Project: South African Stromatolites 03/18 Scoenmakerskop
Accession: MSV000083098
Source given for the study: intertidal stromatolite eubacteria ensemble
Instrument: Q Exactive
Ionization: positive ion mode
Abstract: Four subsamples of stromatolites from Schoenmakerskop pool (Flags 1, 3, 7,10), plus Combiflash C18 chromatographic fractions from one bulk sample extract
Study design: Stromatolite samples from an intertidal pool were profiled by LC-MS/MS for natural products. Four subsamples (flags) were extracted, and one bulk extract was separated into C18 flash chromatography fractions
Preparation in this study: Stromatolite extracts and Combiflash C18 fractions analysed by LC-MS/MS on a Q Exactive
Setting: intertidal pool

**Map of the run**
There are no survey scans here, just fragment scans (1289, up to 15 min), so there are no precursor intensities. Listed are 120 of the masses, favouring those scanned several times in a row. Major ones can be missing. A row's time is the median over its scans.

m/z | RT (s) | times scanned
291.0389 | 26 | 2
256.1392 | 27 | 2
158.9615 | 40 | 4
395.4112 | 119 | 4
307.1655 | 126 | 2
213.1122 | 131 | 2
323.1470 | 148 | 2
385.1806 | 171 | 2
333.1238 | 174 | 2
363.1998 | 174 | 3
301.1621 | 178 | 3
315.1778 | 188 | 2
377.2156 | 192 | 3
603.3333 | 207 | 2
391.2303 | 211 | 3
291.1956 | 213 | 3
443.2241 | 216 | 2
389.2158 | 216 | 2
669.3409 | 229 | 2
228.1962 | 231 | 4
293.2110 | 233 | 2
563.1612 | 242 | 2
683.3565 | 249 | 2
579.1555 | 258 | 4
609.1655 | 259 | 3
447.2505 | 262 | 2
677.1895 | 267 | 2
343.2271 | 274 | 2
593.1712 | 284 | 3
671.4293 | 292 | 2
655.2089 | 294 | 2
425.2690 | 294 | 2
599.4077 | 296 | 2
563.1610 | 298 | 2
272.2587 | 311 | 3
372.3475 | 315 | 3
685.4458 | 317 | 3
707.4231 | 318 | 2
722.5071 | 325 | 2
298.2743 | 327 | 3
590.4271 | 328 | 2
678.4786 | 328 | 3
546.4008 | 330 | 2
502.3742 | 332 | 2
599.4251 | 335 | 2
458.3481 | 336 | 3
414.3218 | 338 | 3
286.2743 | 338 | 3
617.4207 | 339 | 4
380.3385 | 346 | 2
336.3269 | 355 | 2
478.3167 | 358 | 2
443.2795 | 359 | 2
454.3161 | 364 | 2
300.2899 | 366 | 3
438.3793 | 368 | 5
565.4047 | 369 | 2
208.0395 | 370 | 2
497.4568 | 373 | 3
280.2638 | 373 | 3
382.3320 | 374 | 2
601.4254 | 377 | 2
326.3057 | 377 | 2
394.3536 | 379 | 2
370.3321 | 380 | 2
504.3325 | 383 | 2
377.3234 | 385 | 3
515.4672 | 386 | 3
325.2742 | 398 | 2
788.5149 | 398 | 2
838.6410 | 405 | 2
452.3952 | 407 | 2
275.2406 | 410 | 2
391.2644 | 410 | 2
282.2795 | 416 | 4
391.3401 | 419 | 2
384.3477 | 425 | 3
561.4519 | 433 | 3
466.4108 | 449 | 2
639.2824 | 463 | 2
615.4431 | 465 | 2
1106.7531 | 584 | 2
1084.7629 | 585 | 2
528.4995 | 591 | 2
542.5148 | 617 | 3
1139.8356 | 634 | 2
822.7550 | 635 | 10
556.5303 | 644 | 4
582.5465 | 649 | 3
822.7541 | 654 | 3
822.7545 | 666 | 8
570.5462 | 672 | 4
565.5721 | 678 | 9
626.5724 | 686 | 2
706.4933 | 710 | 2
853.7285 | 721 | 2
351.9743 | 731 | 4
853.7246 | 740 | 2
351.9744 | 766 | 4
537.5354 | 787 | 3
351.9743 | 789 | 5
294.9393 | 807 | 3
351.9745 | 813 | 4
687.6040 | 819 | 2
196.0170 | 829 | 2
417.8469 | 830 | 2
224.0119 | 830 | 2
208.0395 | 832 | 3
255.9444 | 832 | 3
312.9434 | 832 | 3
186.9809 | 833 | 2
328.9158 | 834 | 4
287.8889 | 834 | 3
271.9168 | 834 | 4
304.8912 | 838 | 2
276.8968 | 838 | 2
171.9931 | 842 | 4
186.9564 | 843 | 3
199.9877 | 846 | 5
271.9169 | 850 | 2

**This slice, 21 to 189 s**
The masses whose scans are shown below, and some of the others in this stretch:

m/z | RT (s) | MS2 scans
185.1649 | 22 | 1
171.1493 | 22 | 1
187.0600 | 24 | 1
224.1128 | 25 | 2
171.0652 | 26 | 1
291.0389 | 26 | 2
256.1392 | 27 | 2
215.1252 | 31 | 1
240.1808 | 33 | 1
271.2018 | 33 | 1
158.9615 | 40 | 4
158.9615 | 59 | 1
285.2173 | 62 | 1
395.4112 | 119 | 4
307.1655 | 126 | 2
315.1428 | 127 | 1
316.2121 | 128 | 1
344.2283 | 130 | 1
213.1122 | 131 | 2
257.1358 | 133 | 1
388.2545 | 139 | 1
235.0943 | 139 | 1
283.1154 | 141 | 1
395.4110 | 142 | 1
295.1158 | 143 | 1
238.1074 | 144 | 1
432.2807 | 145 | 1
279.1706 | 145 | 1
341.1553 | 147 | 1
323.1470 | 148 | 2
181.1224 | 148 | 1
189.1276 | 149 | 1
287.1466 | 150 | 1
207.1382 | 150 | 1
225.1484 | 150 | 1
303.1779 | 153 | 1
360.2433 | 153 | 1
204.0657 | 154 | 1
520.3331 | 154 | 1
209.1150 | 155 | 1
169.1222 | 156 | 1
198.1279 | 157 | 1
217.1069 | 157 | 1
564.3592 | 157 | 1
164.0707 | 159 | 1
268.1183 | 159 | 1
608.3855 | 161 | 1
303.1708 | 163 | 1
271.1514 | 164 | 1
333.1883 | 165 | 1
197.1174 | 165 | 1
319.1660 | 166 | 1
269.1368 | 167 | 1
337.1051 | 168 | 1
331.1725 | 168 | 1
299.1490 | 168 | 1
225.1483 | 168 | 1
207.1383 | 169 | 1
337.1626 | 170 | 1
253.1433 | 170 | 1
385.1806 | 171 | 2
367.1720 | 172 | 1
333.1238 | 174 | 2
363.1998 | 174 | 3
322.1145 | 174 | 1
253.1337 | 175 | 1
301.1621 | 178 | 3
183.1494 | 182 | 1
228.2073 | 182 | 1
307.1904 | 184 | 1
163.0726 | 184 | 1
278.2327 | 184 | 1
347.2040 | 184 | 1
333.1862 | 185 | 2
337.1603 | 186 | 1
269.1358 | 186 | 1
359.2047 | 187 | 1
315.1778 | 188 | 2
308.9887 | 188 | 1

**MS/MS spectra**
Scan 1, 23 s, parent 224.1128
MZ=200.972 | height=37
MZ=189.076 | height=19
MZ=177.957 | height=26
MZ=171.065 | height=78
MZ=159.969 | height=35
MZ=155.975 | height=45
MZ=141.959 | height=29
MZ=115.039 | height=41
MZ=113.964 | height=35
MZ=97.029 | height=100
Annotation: Ion C8H18NO6+, likely [M+NH4]+ of C8H14O6; structure open.
Peak formulas, by exact mass: 97.029 C5H5O2+; 115.039 C5H7O3+; 171.065 C8H11O4+ (loss of 2 H2O + NH3); 189.076 C8H13O5+ (loss of H2O + NH3)

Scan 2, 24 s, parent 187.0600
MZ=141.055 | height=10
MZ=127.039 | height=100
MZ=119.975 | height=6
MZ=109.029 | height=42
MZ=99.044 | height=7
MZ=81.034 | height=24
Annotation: Composition C8H11O5+; not identified further.
Chance of each structure for C8H12O6 [M+H-H2O]+: CC(=O)OC1C(O)C2COC(O2)C1O: 0.24; CC(=O)OC1C2OCC(O2)C(O)C1O: 0.17; not listed: 0.59
Peak formulas, by exact mass: 81.034 C5H5O+ (loss of C3H6O4); 99.044 C5H7O2+ (loss of C3H4O3); 109.029 C6H5O2+ (loss of C2H6O3); 127.039 C6H7O3+ (loss of C2H4O2); 141.055 C7H9O3+ (loss of CH2O2)

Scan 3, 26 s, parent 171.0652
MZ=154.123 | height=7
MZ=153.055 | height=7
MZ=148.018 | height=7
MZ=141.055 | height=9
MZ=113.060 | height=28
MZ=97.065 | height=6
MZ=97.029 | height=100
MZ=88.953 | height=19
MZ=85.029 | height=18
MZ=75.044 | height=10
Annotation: Comes out with scan 1, and the two masses fit one molecule, C8H14O6, as [M+NH4]+ there and [M+H-2H2O]+ here. So this ion is probably C8H11O4+.
Peak formulas, by exact mass: 75.044 C3H7O2+ (loss of C5H4O2); 85.029 C4H5O2+ (loss of C4H6O2); 97.029 C5H5O2+ (loss of C3H6O2); 97.065 C6H9O+ (loss of C2H2O3); 113.060 C6H9O2+ (loss of C2H2O2); 141.055 C7H9O3+ (loss of CH2O); 153.055 C8H9O3+ (loss of H2O)

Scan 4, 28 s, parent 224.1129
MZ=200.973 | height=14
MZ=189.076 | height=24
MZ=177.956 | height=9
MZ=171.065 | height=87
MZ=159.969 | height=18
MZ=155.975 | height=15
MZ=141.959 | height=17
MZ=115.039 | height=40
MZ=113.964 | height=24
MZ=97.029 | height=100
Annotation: Ion C8H18NO6+, likely [M+NH4]+ of C8H14O6; structure open.
Peak formulas, by exact mass: 97.029 C5H5O2+; 115.039 C5H7O3+; 171.065 C8H11O4+ (loss of 2 H2O + NH3); 189.076 C8H13O5+ (loss of H2O + NH3)

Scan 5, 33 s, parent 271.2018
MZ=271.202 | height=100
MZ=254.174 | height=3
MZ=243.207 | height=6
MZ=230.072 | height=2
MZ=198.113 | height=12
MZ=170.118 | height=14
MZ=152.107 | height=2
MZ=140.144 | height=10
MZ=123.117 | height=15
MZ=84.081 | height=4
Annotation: Ion C14H27N2O3+, likely [M+H]+ of C14H26N2O3; structure open.
Chance of each structure for C14H26N2O3 [M+H]+: CC1(C)CC(N(C=O)CCCC(=O)O)CC(C)(C)N1 (in silico): 0.16; CC1(C)CC(NC(=O)CCCC(=O)O)CC(C)(C)N1: 0.05; not listed: 0.79
Peak formulas, by exact mass: 84.081 C5H10N+ (loss of C9H17NO3); 123.117 C9H15+ (loss of C5H12N2O3); 140.144 C9H18N+ (loss of C5H9NO3); 152.107 C9H14NO+ (loss of C5H13NO2); 170.118 C9H16NO2+ (loss of C5H11NO); 198.113 C10H16NO3+ (loss of C4H11N); 243.207 C13H27N2O2+ (loss of CO); 254.174 C14H24NO3+ (loss of NH3); 271.202 precursor

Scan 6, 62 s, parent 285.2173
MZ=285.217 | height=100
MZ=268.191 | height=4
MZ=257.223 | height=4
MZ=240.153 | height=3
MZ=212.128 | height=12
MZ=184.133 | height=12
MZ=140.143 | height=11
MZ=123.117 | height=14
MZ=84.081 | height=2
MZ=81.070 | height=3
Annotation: Ion formula probably C15H29N2O3+.
Peak formulas, by exact mass: 81.070 C6H9+; 84.081 C5H10N+; 123.117 C9H15+ (loss of C6H14N2O3); 140.143 C9H18N+ (loss of C6H11NO3); 184.133 C10H18NO2+ (loss of C5H11NO); 212.128 C11H18NO3+ (loss of C4H11N); 257.223 C14H29N2O2+ (loss of CO); 268.191 C15H26NO3+ (loss of NH3); 285.217 precursor

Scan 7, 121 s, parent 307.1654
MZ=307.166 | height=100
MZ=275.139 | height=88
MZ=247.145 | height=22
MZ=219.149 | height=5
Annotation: Ion C16H23N2O4+, likely [M+H]+ of C16H22N2O4; structure open.
Peak formulas, by exact mass: 219.149 C13H19N2O+ (loss of C3H4O3); 247.145 C14H19N2O2+ (loss of C2H4O2); 275.139 C15H19N2O3+ (loss of CH4O); 307.166 precursor

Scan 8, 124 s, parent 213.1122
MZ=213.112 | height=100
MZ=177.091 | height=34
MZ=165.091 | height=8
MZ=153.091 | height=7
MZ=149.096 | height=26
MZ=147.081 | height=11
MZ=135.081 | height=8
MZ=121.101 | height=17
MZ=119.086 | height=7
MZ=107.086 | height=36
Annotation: Ion C11H17O4+, likely [M+H]+ of C11H16O4; structure open.
Peak formulas, by exact mass: 107.086 C8H11+ (loss of C3H6O4); 119.086 C9H11+ (loss of C2H6O4); 121.101 C9H13+ (loss of C2H4O4); 135.081 C9H11O+ (loss of C2H6O3); 147.081 C10H11O+; 149.096 C10H13O+ (loss of CH2O2 + H2O); 153.091 C9H13O2+ (loss of C2H4O2); 165.091 C10H13O2+ (loss of CH4O2); 177.091 C11H13O2+ (loss of 2 H2O); 213.112 precursor

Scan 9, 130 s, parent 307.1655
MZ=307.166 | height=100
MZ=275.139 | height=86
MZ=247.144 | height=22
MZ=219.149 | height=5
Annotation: Ion C16H23N2O4+, likely [M+H]+ of C16H22N2O4; structure open.
Peak formulas, by exact mass: 219.149 C13H19N2O+ (loss of C3H4O3); 247.144 C14H19N2O2+ (loss of C2H4O2); 275.139 C15H19N2O3+ (loss of CH4O); 307.166 precursor

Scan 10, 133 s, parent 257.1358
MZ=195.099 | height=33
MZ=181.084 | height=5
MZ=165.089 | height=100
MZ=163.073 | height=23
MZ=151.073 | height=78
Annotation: Ion formula probably C9H17N6O3+.
Chance of each structure for C9H16N6O3 [M+H]+: COCNc1nc(NCC=O)nc(NCOC)n1: 0.11; N-[4,6-bis(methoxymethylamino)-1,3,5-triazin-2-yl]acetamide, COCNc1nc(NCOC)nc(NC(C)=O)n1: 0.05; not listed: 0.84
Peak formulas, by exact mass: 163.073 C6H7N6+; 165.089 C6H9N6+ (loss of C3H8O3); 181.084 C6H9N6O+ (loss of C3H8O2); 195.099 C7H11N6O+ (loss of C2H6O2)

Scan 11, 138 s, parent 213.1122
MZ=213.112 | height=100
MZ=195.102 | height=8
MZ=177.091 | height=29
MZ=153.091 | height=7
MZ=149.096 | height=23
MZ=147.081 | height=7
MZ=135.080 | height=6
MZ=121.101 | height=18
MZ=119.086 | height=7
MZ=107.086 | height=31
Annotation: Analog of 7,8-dihydroxy-3,5,7-trimethyl-8,8a-dihydro-1H-isochromen-6(7H)-one (CC1=CC2=C(C)C(=O)C(C)(O)C(O)C2CO1); mass difference -12.0000, -C. Formula C11H16O4, [M+H]+. The scaffold is a hypothesis.
Peak formulas, by exact mass: 107.086 C8H11+ (loss of C3H6O4); 119.086 C9H11+ (loss of C2H6O4); 121.101 C9H13+ (loss of C2H4O4); 135.080 C9H11O+ (loss of C2H6O3); 147.081 C10H11O+; 149.096 C10H13O+ (loss of CH2O2 + H2O); 153.091 C9H13O2+ (loss of C2H4O2); 177.091 C11H13O2+ (loss of 2 H2O); 195.102 C11H15O3+ (loss of H2O); 213.112 precursor

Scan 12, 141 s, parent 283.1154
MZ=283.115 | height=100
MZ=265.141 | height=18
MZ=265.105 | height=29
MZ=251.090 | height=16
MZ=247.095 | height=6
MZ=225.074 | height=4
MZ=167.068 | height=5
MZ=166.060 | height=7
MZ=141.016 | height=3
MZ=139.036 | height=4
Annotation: Ion C12H20NaO6+, likely [M+Na]+ of C12H20O6; structure open.
Peak formulas, by exact mass: 139.036 C5H8NaO3+ (loss of C7H12O3); 141.016 C4H6NaO4+ (loss of C8H14O2); 167.068 C7H12NaO3+ (loss of C5H8O3); 225.074 C9H14NaO5+ (loss of C3H6O); 251.090 C11H16NaO5+ (loss of CH4O); 265.105 C12H18NaO5+ (loss of H2O); 283.115 precursor

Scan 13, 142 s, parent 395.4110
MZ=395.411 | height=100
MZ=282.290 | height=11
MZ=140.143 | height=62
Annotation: Tentatively HALS: 61260-55-7, CC1(C)CC(NCCCCCCNC2CC(C)(C)NC(C)(C)C2)CC(C)(C)N1 (C24H50N4, [M+H]+).
Chance of each structure for C24H50N4 [M+H]+: HALS: 61260-55-7, CC1(C)CC(NCCCCCCNC2CC(C)(C)NC(C)(C)C2)CC(C)(C)N1: 0.57; CC1(C)CC(N2C(C)(C)CC(NCCCCCCN)CC2(C)C)CC(C)(C)N1: 0.04; CCCCNC1CC(C)(C)NC(C)(C2(C)CC(NCCCC)CC(C)(C)N2)C1: 0.03; not listed: 0.36
Peak formulas, by exact mass: 140.143 C9H18N+; 282.290 C17H36N3+ (loss of C7H15N); 395.411 precursor

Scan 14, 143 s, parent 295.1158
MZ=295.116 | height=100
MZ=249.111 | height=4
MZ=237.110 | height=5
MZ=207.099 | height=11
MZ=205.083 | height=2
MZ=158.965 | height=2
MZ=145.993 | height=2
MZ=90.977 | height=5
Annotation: Ion formula probably C13H20NaO6+. A better scan would help confirm this.
Peak formulas, by exact mass: 205.083 C10H14NaO3+ (loss of C3H6O3); 207.099 C10H16NaO3+ (loss of C3H4O3); 237.110 C11H18NaO4+ (loss of C2H2O2); 295.116 precursor

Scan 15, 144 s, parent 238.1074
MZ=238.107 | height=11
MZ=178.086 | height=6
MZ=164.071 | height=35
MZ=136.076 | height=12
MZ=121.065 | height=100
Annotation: Composition C12H16NO4+; not identified further.
Peak formulas, by exact mass: 121.065 C8H9O+ (loss of C4H7NO3); 136.076 C8H10NO+ (loss of C4H6O3); 164.071 C9H10NO2+ (loss of C3H6O2); 178.086 C10H12NO2+ (loss of C2H4O2); 238.107 precursor

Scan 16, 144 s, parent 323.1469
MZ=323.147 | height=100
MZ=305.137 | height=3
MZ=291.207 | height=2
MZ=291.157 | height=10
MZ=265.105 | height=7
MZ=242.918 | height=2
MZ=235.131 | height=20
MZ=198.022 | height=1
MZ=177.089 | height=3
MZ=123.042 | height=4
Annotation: Ion C15H24NaO6+, likely [M+Na]+ of C15H24O6; structure open.
Chance of each structure for C15H24O6 [M+Na]+: CC1(C)CC(=O)C2(OC3C(O)C(C)(O)CCC3C2(C)O)O1 (in silico): 0.08; CC(=O)CCC1C(C)CCC(C(C)(O)C=O)C1(C=O)OO: 0.05; CC(=O)CCC1C(C)CCC(C(C)C(=O)O)C1(C=O)OO: 0.04; not listed: 0.83
Peak formulas, by exact mass: 123.042 C5H8NaO2+; 177.089 C9H14NaO2+ (loss of C6H10O4); 235.131 C12H20NaO3+ (loss of C3H4O3); 265.105 C12H18NaO5+ (loss of C3H6O); 305.137 C15H22NaO5+ (loss of H2O); 323.147 precursor

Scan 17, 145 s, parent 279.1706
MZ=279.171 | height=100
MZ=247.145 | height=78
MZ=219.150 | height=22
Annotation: Ion C15H23N2O3+, likely [M+H]+ of C15H22N2O3; structure open.
Peak formulas, by exact mass: 219.150 C13H19N2O+ (loss of C2H4O2); 247.145 C14H19N2O2+ (loss of CH4O); 279.171 precursor

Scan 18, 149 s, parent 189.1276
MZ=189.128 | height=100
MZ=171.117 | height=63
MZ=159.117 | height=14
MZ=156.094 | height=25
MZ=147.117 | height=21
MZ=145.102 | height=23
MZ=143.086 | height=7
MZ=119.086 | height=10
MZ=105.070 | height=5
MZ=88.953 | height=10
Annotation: Composition C13H17O+; not identified further.
Peak formulas, by exact mass: 105.070 C8H9+ (loss of C5H8O); 119.086 C9H11+ (loss of C4H6O); 143.086 C11H11+ (loss of C2H6O); 145.102 C11H13+ (loss of C2H4O); 147.117 C11H15+ (loss of C2H2O); 156.094 C12H12+•; 159.117 C12H15+ (loss of CH2O); 171.117 C13H15+ (loss of H2O); 189.128 precursor

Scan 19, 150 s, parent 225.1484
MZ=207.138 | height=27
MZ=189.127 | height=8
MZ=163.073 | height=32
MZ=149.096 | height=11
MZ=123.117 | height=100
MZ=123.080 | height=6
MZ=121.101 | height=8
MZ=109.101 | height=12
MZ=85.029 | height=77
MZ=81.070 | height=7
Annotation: Ion C13H21O3+, likely [M+H]+ of C13H20O3; structure open.
Peak formulas, by exact mass: 81.070 C6H9+ (loss of C7H12O3); 85.029 C4H5O2+ (loss of C9H16O); 109.101 C8H13+ (loss of C5H8O3); 121.101 C9H13+ (loss of C4H8O3); 123.080 C8H11O+ (loss of C5H10O2); 123.117 C9H15+ (loss of C4H6O3); 149.096 C10H13O+ (loss of C3H8O2); 189.127 C13H17O+ (loss of 2 H2O); 207.138 C13H19O2+ (loss of H2O)

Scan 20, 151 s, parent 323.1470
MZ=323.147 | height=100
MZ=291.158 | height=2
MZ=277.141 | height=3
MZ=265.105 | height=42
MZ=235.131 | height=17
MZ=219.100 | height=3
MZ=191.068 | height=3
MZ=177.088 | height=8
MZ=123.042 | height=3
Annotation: Ion C15H24NaO6+, likely [M+Na]+ of C15H24O6; structure open.
Peak formulas, by exact mass: 123.042 C5H8NaO2+; 177.088 C9H14NaO2+ (loss of C6H10O4); 191.068 C9H12NaO3+ (loss of C6H12O3); 219.100 C11H16NaO3+ (loss of C4H8O3); 235.131 C12H20NaO3+ (loss of C3H4O3); 265.105 C12H18NaO5+ (loss of C3H6O); 277.141 C14H22NaO4+ (loss of CH2O2); 323.147 precursor

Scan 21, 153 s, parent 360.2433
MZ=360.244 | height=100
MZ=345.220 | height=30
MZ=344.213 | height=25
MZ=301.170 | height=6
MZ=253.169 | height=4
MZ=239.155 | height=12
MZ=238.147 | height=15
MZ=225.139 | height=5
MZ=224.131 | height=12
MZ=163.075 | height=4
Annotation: Likely 4-{bis[4-(dimethylamino)phenyl]methyl}-N-methylaniline, CNc1ccc(C(c2ccc(N(C)C)cc2)c2ccc(N(C)C)cc2)cc1 (C24H29N3, [M+H]+). Likely class: Triphenyl compounds.
Chance of each structure for C24H29N3 [M+H]+: 4-{bis[4-(dimethylamino)phenyl]methyl}-N-methylaniline, CNc1ccc(C(c2ccc(N(C)C)cc2)c2ccc(N(C)C)cc2)cc1: 0.73; not listed: 0.27
Peak formulas, by exact mass: 224.131 C15H16N2+•; 225.139 C15H17N2+ (loss of C9H13N); 238.147 C16H18N2+•; 239.155 C16H19N2+ (piece *C(c1ccc(NC)cc1)c1ccc(N(C)C)cc1); 253.169 C17H21N2+ (piece *C(c1ccc(N(C)C)cc1)c1ccc(N(C)C)cc1); 301.170 C21H21N2+ (loss of C3H9N); 344.213 C23H26N3+ (loss of CH4); 345.220 C23H27N3+•; 360.244 precursor

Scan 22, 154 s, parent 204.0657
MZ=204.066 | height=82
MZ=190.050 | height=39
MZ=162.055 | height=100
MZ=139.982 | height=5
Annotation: Ion C11H10NO3+, likely [M+H]+ of C11H9NO3; structure open. Likely class: Quinolines and derivatives.
Chance of each structure for C11H9NO3 [M+H]+: methyl 4-oxo-1H-quinoline-2-carboxylate, COC(=O)c1cc(=O)c2ccccc2[nH]1: 0.25; not listed: 0.75
Peak formulas, by exact mass: 162.055 C9H8NO2+ (loss of C2H2O); 190.050 C10H8NO3+ (loss of CH2); 204.066 precursor

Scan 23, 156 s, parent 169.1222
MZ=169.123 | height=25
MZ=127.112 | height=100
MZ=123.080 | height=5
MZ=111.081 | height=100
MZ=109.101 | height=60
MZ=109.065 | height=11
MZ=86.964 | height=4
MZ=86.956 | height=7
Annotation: Composition C10H17O2+; not identified further.
Peak formulas, by exact mass: 109.065 C7H9O+ (loss of C3H8O); 109.101 C8H13+ (loss of C2H4O2); 111.081 C7H11O+ (loss of C3H6O); 123.080 C8H11O+ (loss of C2H6O); 127.112 C8H15O+ (loss of C2H2O); 169.123 precursor

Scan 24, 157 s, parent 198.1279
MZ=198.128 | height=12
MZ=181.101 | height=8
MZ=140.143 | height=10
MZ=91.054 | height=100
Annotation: Composition C14H16N+; not identified further. Likely class: Benzene and substituted derivatives.
Peak formulas, by exact mass: 91.054 C7H7+ (loss of C7H9N); 181.101 C14H13+ (loss of NH3); 198.128 precursor

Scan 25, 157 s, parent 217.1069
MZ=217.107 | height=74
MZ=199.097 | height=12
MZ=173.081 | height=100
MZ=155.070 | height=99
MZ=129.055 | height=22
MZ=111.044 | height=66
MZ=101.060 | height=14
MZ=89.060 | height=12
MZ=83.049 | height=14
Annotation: Tentatively Lactone G (AA-DEG), O=C1CCCCC(=O)OCCOCCO1 (C10H16O5, [M+H]+).
Chance of each structure for C10H16O5 [M+H]+: Lactone G (AA-DEG), O=C1CCCCC(=O)OCCOCCO1: 0.62; not listed: 0.38
Peak formulas, by exact mass: 83.049 C5H7O+ (loss of C5H10O4); 89.060 C4H9O2+ (loss of C6H8O3); 101.060 C5H9O2+ (loss of C5H8O3); 111.044 C6H7O2+ (loss of C4H10O3); 129.055 C6H9O3+ (loss of C4H8O2); 155.070 C8H11O3+ (loss of C2H6O2); 173.081 C8H13O4+ (loss of C2H4O); 199.097 C10H15O4+ (loss of H2O); 217.107 precursor

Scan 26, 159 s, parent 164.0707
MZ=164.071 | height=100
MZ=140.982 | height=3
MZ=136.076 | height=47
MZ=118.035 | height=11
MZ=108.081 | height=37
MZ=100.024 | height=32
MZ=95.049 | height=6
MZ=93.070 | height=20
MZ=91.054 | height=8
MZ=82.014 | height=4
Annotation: Composition C9H10NO2+; not identified further.
Peak formulas, by exact mass: 91.054 C7H7+ (loss of C2H3NO2); 93.070 C7H9+ (loss of C2HNO2); 95.049 C6H7O+ (loss of C3H3NO); 108.081 C7H10N+ (loss of C2O2); 136.076 C8H10NO+ (loss of CO); 164.071 precursor

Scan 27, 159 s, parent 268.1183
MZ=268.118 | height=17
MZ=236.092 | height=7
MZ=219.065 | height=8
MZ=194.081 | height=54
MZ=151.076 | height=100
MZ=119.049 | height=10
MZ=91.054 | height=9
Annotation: Composition C13H18NO5+; not identified further. Likely class: Phenols.
Peak formulas, by exact mass: 91.054 C7H7+ (loss of C6H11NO5); 119.049 C8H7O+ (loss of C5H11NO4); 151.076 C9H11O2+ (loss of C4H7NO3); 194.081 C10H12NO3+ (loss of C3H6O2); 219.065 C12H11O4+; 236.092 C12H14NO4+ (loss of CH4O); 268.118 precursor

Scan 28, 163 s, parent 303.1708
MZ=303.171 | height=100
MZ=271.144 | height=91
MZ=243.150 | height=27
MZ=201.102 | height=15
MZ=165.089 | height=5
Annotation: Ion C17H23N2O3+, likely [M+H]+ of C17H22N2O3; structure open.
Peak formulas, by exact mass: 201.102 C12H13N2O+ (loss of C5H10O2); 243.150 C15H19N2O+ (loss of C2H4O2); 271.144 C16H19N2O2+ (loss of CH4O); 303.171 precursor

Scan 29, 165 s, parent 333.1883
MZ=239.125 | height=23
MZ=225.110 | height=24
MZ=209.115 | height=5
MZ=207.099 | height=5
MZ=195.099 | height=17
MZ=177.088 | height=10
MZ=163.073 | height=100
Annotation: Ion C12H25N6O5+, likely [M+H]+ of C12H24N6O5; structure open.
Chance of each structure for C12H24N6O5 [M+H]+: COCN(COC)c1nc(NCO)nc(N(COC)COC)n1: 0.47; COCNc1nc(N(CO)COC)nc(N(COC)COC)n1: 0.30; not listed: 0.23
Peak formulas, by exact mass: 163.073 C6H7N6+; 177.088 C7H9N6+; 239.125 C9H15N6O2+

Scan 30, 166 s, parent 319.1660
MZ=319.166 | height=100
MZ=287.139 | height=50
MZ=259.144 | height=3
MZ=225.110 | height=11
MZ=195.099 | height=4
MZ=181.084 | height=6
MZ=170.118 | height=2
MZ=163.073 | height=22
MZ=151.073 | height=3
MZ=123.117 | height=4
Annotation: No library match. Formula: undetermined. Neutral losses: CH4O to 287.139. By mass alone: 123.117 C9H15+.

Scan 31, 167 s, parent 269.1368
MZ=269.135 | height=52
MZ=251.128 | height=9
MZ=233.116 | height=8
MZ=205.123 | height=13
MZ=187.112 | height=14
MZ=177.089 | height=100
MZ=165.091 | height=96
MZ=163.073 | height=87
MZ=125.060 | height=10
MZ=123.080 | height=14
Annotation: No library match. Formula candidates: C12H22NaO5+ 0.25. Neutral losses: C6H10O4 to 123.080. By mass alone: 125.060 C7H9O2+.

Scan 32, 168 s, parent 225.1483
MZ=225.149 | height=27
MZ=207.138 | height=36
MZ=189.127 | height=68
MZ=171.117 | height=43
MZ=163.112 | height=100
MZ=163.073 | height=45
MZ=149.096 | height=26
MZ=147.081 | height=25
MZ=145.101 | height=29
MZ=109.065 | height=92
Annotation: Composition C13H21O3+; not identified further.
Peak formulas, by exact mass: 109.065 C7H9O+ (loss of C6H12O2); 145.101 C11H13+; 147.081 C10H11O+; 149.096 C10H13O+ (loss of C3H8O2); 163.112 C11H15O+ (loss of C2H6O2); 171.117 C13H15+ (loss of 3 H2O); 189.127 C13H17O+ (loss of 2 H2O); 207.138 C13H19O2+ (loss of H2O); 225.149 precursor

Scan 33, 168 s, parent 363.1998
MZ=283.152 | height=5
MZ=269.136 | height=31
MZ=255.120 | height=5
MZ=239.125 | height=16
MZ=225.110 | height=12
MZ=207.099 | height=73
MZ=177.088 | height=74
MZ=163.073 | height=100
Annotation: Ion C13H27N6O6+, likely [M+H]+ of C13H26N6O6; structure open. Likely class: Organonitrogen compounds.
Chance of each structure for C13H26N6O6 [M+H]+: COCN(CO)c1nc(N(CO)COC)nc(N(COC)COC)n1: 0.46; COCN(COC)c1nc(N(CO)CO)nc(N(COC)COC)n1: 0.23; not listed: 0.31
Peak formulas, by exact mass: 163.073 C6H7N6+; 177.088 C7H9N6+; 269.136 C10H17N6O3+; 283.152 C11H19N6O3+

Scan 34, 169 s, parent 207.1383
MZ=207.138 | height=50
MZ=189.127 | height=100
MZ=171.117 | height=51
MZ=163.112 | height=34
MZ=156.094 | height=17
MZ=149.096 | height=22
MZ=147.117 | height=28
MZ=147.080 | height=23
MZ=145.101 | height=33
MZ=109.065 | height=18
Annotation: Composition C13H19O2+; not identified further.
Peak formulas, by exact mass: 109.065 C7H9O+ (loss of C6H10O); 145.101 C11H13+ (loss of C2H6O2); 147.080 C10H11O+ (loss of C3H8O); 147.117 C11H15+ (loss of C2H4O2); 149.096 C10H13O+ (loss of C3H6O); 156.094 C12H12+•; 163.112 C11H15O+ (loss of C2H4O); 171.117 C13H15+ (loss of 2 H2O); 189.127 C13H17O+ (loss of H2O); 207.138 precursor

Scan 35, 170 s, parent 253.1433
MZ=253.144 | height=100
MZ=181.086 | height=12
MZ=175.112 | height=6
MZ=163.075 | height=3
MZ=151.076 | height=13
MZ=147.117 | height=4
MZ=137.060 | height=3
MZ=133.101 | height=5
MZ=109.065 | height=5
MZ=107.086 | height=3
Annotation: Composition C14H21O4+; not identified further.
Peak formulas, by exact mass: 107.086 C8H11+ (loss of C6H10O4); 109.065 C7H9O+ (loss of C7H12O3); 133.101 C10H13+ (loss of C4H8O4); 137.060 C8H9O2+ (loss of C6H12O2); 147.117 C11H15+ (loss of C3H6O4); 151.076 C9H11O2+ (loss of C5H10O2); 163.075 C10H11O2+ (loss of C4H10O2); 175.112 C12H15O+ (loss of C2H6O3); 181.086 C10H13O3+ (loss of C4H8O); 253.144 precursor

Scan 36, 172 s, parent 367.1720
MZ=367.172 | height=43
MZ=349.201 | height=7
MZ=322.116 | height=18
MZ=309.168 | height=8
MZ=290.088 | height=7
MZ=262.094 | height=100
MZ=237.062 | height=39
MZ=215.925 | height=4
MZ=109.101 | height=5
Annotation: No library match. Formula candidates: C15H31N2O4S2+ 0.11.

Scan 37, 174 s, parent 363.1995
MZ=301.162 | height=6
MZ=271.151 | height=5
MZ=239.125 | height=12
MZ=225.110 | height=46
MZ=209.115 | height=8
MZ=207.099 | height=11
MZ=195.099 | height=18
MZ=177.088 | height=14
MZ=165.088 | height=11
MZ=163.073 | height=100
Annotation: Ion C13H27N6O6+, likely [M+H]+ of C13H26N6O6; structure open. Likely class: Organonitrogen compounds.
Chance of each structure for C13H26N6O6 [M+H]+: COCN(CO)c1nc(N(CO)COC)nc(N(COC)COC)n1: 0.47; COCN(COC)c1nc(N(CO)CO)nc(N(COC)COC)n1: 0.21; COCN(CO)c1nc(N(COC)COC)nc(N(CO)C(C)O)n1: 0.03; not listed: 0.29
Peak formulas, by exact mass: 163.073 C6H7N6+; 165.088 C6H9N6+; 177.088 C7H9N6+; 195.099 C7H11N6O+; 271.151 C10H19N6O3+ (loss of C3H8O3); 301.162 C11H21N6O4+ (loss of C2H6O2)

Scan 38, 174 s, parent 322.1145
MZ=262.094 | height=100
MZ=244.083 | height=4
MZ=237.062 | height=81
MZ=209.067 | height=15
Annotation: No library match. Formula candidates: C13H24NO4S2+ 0.26. Neutral losses: C2H4O2 to 262.094.

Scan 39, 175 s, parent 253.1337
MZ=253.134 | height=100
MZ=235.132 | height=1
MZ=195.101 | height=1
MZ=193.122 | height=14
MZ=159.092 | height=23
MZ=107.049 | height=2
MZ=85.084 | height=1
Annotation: Ion C16H17N2O+, likely [M+H]+ of C16H16N2O; structure open.
Chance of each structure for C16H16N2O [M+H]+: 2-[(4,6-dimethyl-1H-benzimidazol-2-yl)methyl]phenol, Cc1cc(C)c2nc(Cc3ccccc3O)[nH]c2c1: 0.12; not listed: 0.88
Peak formulas, by exact mass: 107.049 C7H7O+ (loss of C9H10N2); 159.092 C10H11N2+ (loss of C6H6O); 253.134 precursor

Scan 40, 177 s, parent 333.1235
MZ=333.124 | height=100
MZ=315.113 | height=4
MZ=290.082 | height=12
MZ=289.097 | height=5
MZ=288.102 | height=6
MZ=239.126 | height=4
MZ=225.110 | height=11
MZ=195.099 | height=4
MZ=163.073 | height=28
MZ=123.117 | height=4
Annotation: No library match. Formula: undetermined. Neutral losses: H2O to 315.113, CH3NO to 288.102. By mass alone: 123.117 C9H15+.

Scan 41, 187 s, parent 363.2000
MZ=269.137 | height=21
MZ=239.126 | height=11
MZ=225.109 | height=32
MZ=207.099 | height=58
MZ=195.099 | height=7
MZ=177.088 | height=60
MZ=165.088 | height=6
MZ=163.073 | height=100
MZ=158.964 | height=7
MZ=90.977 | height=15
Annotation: Ion C13H27N6O6+, likely [M+H]+ of C13H26N6O6; structure open. Likely class: Organonitrogen compounds.
Chance of each structure for C13H26N6O6 [M+H]+: COCN(CO)c1nc(N(CO)COC)nc(N(COC)COC)n1: 0.46; COCN(COC)c1nc(N(CO)CO)nc(N(COC)COC)n1: 0.23; not listed: 0.31
Peak formulas, by exact mass: 163.073 C6H7N6+; 165.088 C6H9N6+; 177.088 C7H9N6+; 195.099 C7H11N6O+; 239.126 C11H17N3O3+•; 269.137 C10H17N6O3+

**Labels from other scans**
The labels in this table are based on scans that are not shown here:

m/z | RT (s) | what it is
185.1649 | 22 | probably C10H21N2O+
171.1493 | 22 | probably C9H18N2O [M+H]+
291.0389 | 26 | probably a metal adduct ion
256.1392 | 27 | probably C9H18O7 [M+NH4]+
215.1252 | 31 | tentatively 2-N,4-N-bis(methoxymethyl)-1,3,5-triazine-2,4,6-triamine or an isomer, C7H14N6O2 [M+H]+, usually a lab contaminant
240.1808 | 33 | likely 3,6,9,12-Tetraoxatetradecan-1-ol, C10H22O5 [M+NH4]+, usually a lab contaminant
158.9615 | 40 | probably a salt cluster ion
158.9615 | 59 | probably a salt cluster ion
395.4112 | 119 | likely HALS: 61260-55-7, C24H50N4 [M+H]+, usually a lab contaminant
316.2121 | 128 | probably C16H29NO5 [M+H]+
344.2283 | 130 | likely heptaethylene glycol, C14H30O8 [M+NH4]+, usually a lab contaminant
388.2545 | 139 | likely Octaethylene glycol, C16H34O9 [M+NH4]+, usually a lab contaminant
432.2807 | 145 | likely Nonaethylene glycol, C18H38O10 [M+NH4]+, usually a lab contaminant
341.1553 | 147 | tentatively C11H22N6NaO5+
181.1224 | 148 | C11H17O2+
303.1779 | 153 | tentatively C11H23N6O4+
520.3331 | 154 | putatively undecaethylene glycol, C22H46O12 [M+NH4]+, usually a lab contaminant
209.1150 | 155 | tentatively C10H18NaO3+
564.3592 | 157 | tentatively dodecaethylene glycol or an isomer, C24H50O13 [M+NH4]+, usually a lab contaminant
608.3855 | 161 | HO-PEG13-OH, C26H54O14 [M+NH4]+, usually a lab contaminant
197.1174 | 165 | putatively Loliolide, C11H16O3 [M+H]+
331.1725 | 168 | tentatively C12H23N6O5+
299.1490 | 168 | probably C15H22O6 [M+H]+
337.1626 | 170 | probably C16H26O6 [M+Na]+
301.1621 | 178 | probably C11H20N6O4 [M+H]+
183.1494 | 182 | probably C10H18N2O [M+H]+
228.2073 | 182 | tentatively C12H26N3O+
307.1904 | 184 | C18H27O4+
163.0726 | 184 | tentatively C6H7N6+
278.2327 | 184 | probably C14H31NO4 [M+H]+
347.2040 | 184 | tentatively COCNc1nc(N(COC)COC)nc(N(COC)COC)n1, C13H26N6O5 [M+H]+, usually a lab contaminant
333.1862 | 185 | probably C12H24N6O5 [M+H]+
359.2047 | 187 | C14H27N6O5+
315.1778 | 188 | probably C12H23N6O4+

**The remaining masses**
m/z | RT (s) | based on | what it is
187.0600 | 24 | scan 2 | C8H11O5+
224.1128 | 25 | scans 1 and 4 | probably C8H14O6 [M+NH4]+
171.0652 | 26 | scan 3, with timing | probably [M+H-2H2O]+ of the molecule that gives 224.1128 (C8H14O6)
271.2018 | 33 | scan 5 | probably C14H26N2O3 [M+H]+
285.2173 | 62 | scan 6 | tentatively C15H29N2O3+
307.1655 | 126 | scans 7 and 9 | probably C16H22N2O4 [M+H]+
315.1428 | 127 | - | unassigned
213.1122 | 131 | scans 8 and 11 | probably C11H16O4 [M+H]+
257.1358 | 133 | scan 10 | tentatively C9H17N6O3+
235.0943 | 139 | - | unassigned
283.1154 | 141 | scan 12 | probably C12H20O6 [M+Na]+
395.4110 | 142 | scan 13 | tentatively HALS: 61260-55-7, C24H50N4 [M+H]+, usually a lab contaminant
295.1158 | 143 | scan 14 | tentatively C13H20NaO6+
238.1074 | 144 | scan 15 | C12H16NO4+
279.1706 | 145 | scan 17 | probably C15H22N2O3 [M+H]+
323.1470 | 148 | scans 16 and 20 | probably C15H24O6 [M+Na]+
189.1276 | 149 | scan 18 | C13H17O+
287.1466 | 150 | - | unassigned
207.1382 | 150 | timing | probably [M+H-H2O]+ of the molecule that gives 225.1484 (C13H20O3)
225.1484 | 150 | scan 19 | probably C13H20O3 [M+H]+
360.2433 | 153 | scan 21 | likely 4-{bis[4-(dimethylamino)phenyl]methyl}-N-methylaniline, C24H29N3 [M+H]+, usually a lab contaminant
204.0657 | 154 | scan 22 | probably C11H9NO3 [M+H]+
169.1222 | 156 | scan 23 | C10H17O2+
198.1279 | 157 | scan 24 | C14H16N+
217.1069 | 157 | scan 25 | tentatively Lactone G (AA-DEG), C10H16O5 [M+H]+, usually a lab contaminant
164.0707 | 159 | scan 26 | C9H10NO2+
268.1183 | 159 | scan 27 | C13H18NO5+
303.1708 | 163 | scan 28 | probably C17H22N2O3 [M+H]+
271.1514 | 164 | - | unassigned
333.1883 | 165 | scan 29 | probably C12H24N6O5 [M+H]+
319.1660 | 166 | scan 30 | unassigned
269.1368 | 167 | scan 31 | unassigned
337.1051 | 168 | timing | probably [M+K]+ of the molecule that gives 299.1490 (C15H22O6)
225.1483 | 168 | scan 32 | C13H21O3+
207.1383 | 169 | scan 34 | C13H19O2+
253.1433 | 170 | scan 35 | C14H21O4+
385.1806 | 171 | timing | probably [M+Na]+ of the molecule that gives 363.1998 (C13H26N6O6)
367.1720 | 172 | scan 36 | unassigned
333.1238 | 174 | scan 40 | unassigned
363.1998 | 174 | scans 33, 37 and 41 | probably C13H26N6O6 [M+H]+
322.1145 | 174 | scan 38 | unassigned
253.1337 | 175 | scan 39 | probably C16H16N2O [M+H]+
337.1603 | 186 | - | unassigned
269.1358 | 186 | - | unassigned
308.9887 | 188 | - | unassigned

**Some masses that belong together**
- At 25 s, 2 masses probably come from one molecule, C8H14O6: 224.1128 [M+NH4]+ and 171.0652 [M+H-2H2O]+.
- At 150 s, 2 masses probably come from one molecule, C13H20O3: 225.1484 [M+H]+ and 207.1382 [M+H-H2O]+.
- At 168 s, 2 masses probably come from one molecule, C15H22O6: 299.1490 [M+H]+ and 337.1051 [M+K]+.
- At 174 s, 2 masses probably come from one molecule, C13H26N6O6: 363.1998 [M+H]+ and 385.1806 [M+Na]+.